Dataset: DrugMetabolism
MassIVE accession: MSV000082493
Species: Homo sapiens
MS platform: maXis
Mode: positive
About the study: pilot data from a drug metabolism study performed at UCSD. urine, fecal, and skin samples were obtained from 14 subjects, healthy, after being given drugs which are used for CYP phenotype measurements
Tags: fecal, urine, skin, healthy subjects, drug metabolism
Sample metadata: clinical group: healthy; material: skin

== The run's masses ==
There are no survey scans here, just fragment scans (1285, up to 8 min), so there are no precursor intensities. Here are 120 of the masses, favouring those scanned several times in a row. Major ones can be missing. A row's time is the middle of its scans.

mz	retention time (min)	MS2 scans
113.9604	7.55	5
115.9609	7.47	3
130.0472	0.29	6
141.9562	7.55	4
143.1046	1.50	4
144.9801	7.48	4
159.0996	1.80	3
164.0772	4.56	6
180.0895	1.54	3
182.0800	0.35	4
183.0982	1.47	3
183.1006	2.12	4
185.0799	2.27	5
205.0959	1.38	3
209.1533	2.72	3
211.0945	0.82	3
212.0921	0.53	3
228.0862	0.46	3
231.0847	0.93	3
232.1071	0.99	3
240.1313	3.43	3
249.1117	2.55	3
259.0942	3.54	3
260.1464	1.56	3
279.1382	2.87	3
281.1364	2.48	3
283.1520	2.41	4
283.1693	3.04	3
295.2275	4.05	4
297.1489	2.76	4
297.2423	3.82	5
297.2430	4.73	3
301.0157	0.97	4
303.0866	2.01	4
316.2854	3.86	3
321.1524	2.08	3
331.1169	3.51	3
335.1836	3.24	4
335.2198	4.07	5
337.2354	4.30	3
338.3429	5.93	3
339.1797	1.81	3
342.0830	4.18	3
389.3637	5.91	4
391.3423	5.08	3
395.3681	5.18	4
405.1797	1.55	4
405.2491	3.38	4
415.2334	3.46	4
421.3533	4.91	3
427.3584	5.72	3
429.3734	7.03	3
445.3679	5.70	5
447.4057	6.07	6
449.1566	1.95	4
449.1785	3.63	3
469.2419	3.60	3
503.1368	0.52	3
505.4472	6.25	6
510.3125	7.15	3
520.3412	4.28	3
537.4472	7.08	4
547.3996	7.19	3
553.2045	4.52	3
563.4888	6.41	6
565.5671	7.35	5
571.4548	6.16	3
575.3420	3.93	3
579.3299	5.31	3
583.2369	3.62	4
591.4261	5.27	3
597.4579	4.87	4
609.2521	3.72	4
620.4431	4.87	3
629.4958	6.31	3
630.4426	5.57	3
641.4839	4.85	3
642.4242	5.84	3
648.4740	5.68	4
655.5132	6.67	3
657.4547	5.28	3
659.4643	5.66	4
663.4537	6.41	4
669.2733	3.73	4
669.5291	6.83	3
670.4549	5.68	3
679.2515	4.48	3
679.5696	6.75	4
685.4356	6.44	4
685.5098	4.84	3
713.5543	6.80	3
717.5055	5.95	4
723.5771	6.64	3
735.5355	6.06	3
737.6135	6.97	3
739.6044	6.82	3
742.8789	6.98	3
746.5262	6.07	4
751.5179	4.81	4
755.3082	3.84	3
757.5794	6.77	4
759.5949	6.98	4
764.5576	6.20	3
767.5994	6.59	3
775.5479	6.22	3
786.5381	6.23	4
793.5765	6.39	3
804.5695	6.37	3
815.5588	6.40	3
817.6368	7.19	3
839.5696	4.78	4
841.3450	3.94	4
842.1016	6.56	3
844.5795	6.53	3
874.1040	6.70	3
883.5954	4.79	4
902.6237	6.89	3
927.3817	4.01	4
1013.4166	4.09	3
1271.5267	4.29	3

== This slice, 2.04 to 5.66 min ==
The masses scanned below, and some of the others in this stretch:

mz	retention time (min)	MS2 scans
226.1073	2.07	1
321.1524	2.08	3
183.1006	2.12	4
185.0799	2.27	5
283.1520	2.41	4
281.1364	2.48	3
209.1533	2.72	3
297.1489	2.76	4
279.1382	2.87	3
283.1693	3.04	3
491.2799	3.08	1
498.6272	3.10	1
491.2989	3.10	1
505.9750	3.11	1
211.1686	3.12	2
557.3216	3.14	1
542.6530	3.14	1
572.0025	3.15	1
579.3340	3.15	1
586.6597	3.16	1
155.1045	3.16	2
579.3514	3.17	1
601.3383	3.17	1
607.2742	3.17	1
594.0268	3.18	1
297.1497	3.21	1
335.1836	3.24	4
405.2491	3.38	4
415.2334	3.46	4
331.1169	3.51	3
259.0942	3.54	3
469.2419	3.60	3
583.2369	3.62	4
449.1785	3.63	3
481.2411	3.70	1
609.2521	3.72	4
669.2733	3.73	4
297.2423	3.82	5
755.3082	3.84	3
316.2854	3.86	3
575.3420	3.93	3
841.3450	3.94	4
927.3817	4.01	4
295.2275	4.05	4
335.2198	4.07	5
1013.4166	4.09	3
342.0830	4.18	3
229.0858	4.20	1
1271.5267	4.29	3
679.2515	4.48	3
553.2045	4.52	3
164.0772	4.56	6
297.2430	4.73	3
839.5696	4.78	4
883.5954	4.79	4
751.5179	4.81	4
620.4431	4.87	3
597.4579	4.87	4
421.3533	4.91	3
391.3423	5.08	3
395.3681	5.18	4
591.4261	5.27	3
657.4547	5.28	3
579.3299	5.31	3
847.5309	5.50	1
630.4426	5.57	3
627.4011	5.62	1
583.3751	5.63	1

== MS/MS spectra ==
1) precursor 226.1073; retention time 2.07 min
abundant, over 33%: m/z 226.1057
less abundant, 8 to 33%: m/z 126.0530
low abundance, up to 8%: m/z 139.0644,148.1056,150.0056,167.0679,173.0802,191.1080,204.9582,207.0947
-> Tentative composition C11H16NO4+. This scan alone may not settle the call. Estimated probability 0.87.
Peak assignments:
- m/z 126.0530 C6H8NO2+ loss of C5H8O2
- m/z 167.0679 C9H11O3+ loss of C2H5NO
- m/z 173.0802 C8H13O4+ loss of C3H3N
- m/z 226.1057 C11H16NO4+ precursor

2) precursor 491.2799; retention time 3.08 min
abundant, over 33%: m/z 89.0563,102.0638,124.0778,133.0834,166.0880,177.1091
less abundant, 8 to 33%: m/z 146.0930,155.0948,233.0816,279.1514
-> No confident match or formula.

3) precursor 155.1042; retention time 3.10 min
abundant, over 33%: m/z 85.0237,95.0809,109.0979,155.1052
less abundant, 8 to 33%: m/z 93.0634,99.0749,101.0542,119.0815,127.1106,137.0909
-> Mass differences fit 2 H2O to 119.0815, CH2O2 to 109.0979.

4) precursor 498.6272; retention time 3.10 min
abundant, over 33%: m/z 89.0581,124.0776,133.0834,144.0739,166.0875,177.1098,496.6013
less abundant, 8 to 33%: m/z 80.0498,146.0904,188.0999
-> Small ions: 146.0904 C5H12N3O2+, 89.0581 C4H9O2+, 80.0498 C5H6N+. Often a marker: 89.0581 (polyethylene glycol unit); isomers are possible.

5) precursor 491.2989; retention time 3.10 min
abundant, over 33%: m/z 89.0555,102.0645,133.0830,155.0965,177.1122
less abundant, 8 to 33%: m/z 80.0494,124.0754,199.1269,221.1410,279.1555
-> Small ions: 102.0645 C3H8N3O+, 80.0494 C5H6N+.

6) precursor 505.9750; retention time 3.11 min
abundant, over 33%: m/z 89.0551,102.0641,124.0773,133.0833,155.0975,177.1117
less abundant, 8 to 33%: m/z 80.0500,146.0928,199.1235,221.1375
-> Small ions: 102.0641 C3H8N3O+, 80.0500 C5H6N+.

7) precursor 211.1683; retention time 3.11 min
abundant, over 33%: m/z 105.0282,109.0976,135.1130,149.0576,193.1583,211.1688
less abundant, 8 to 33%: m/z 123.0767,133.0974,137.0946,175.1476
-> C13H23O2+; most likely C13H22O2 as [M+H]+. No structure assigned. Some main peaks are unassigned, so the spectrum may be mixed.

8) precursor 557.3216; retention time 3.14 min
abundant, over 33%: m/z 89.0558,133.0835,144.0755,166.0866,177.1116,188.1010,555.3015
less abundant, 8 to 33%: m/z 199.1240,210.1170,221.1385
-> Tentative composition C28H49N2O7S+. Another ion of the same compound would help confirm this.

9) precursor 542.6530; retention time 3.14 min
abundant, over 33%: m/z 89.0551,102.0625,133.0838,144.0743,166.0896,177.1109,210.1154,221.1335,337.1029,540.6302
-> Unassigned.

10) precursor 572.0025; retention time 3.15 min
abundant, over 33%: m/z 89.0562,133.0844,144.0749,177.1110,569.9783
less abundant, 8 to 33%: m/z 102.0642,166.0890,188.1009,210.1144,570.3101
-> Small ions: 102.0642 C3H8N3O+.

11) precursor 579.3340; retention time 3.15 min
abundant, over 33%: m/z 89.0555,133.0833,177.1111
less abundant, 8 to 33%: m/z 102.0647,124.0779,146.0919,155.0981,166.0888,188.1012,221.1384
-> Not annotated.

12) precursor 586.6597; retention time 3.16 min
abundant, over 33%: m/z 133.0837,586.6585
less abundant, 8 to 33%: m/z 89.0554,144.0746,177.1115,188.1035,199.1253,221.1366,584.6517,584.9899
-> Small ions: 144.0746 C5H10N3O2+.

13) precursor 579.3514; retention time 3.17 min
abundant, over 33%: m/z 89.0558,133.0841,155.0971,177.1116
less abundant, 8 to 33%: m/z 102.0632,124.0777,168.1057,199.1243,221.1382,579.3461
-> Tentative composition C32H51O9+. Another ion of the same compound would help confirm this. Some main peaks are unassigned, so the spectrum may be mixed.

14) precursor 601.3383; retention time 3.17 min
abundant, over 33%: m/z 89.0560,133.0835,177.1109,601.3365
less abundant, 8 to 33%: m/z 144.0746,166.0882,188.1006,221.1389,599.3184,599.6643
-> Tentative composition C32H50NaO9+. Another ion of the same compound would help confirm this.

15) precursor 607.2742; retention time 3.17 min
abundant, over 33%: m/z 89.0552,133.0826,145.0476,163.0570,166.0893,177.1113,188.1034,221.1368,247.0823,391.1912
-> Ion formula C31H43O12+; adduct and structure open. This scan alone may not settle the call.

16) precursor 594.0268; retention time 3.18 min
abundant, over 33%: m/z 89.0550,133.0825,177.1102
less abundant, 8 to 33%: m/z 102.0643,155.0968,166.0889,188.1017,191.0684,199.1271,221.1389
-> Small ions: 102.0643 C3H8N3O+.

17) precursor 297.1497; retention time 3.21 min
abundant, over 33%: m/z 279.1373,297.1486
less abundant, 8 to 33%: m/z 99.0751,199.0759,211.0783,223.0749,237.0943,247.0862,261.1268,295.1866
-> Tentative composition C19H21O3+.

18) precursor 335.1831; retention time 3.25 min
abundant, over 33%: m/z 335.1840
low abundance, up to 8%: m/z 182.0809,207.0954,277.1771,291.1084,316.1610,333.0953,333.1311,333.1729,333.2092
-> Tentative composition C17H28NaO5+. Another ion of the same compound would help confirm this.

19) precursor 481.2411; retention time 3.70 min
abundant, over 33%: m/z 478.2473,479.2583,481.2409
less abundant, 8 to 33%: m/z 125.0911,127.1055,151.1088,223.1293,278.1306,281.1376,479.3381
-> Tentative composition C25H37O9+. Another ion of the same compound would help confirm this. Some main peaks are unassigned, so the spectrum may be mixed.

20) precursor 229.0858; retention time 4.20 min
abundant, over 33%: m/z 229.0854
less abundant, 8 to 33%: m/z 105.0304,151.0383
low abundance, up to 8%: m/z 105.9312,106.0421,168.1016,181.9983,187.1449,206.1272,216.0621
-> [M+H]+ of C14H12O3; best candidate, uncertain: oxybenzone, COc1ccc(C(=O)c2ccccc2)c(O)c1. Estimated probability 0.62. Class: Benzene and substituted derivatives.
Candidates for C14H12O3 [M+H]+, with the chance of each:
- oxybenzone, COc1ccc(C(=O)c2ccccc2)c(O)c1: 62%
- none of these: 38%
Peak assignments:
- m/z 151.0383 C8H7O3+ loss of C6H6
- m/z 229.0854 C14H13O3+ precursor

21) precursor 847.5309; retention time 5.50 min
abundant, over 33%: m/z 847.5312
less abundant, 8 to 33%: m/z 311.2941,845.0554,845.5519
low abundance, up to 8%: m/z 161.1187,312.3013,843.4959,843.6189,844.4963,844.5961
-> Tentative composition C45H81KN2O8P+. Another ion of the same compound would help confirm this.

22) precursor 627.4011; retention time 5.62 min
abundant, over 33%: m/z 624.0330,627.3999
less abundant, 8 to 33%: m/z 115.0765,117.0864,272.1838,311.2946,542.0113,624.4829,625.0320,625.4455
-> Small ions: 115.0765 C6H11O2+.

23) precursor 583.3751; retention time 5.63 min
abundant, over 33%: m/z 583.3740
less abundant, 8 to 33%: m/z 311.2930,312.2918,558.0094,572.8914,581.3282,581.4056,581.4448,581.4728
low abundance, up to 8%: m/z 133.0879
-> No confident match or formula.

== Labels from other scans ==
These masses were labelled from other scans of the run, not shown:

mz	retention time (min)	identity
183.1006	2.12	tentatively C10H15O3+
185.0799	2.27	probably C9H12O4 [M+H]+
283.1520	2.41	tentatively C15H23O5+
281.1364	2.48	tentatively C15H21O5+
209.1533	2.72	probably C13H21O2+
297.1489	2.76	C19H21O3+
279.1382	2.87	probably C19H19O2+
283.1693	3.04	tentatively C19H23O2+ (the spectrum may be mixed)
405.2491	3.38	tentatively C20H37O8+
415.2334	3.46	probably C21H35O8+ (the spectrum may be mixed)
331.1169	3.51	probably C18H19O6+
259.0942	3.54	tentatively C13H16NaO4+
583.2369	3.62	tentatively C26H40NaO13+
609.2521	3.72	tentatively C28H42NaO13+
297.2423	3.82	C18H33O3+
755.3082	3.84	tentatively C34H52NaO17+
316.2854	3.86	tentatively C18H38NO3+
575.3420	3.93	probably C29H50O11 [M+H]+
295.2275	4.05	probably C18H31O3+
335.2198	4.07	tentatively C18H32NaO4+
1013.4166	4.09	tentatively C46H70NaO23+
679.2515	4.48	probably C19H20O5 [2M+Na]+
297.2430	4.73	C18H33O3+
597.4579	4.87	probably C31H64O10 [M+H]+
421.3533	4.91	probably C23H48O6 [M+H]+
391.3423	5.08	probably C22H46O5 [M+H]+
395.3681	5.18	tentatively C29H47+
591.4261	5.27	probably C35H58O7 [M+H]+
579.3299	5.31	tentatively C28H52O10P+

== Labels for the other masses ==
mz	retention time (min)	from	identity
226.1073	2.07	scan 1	tentatively C11H16NO4+
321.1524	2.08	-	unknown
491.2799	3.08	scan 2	unknown
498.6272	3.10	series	likely a PEG-type polymer or detergent, in a series with steps of C2H4O
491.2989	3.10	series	likely a PEG-type polymer or detergent, in a series with steps of C2H4O
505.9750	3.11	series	likely a PEG-type polymer or detergent, in a series with steps of C2H4O
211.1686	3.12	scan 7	probably C13H22O2 [M+H]+ (the spectrum may be mixed)
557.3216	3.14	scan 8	tentatively C28H49N2O7S+
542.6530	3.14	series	likely a PEG-type polymer or detergent, in a series with steps of C2H4O
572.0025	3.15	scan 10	unknown
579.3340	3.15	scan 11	unknown
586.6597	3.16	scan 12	unknown
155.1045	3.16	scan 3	unknown
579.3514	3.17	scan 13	tentatively C32H51O9+ (the spectrum may be mixed), in a PEG-type series, so probably a contaminant
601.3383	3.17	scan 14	tentatively C32H50NaO9+
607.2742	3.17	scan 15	probably C31H43O12+
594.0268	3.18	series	likely a PEG-type polymer or detergent, in a series with steps of C2H4O
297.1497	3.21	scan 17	tentatively C19H21O3+
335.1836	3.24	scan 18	tentatively C17H28NaO5+
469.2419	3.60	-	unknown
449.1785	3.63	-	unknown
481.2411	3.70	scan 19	tentatively C25H37O9+ (the spectrum may be mixed)
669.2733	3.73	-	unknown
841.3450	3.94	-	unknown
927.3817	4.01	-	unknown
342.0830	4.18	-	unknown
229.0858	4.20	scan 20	tentatively oxybenzone, C14H12O3 [M+H]+
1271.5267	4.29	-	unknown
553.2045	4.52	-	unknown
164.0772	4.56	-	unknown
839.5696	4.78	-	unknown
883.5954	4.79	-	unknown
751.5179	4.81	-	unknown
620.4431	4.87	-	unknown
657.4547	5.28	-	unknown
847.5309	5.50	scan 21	tentatively C45H81KN2O8P+
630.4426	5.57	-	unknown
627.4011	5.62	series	likely a PEG-type polymer or detergent, in a series with steps of C2H4O
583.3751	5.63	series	likely a PEG-type polymer or detergent, in a series with steps of C2H4O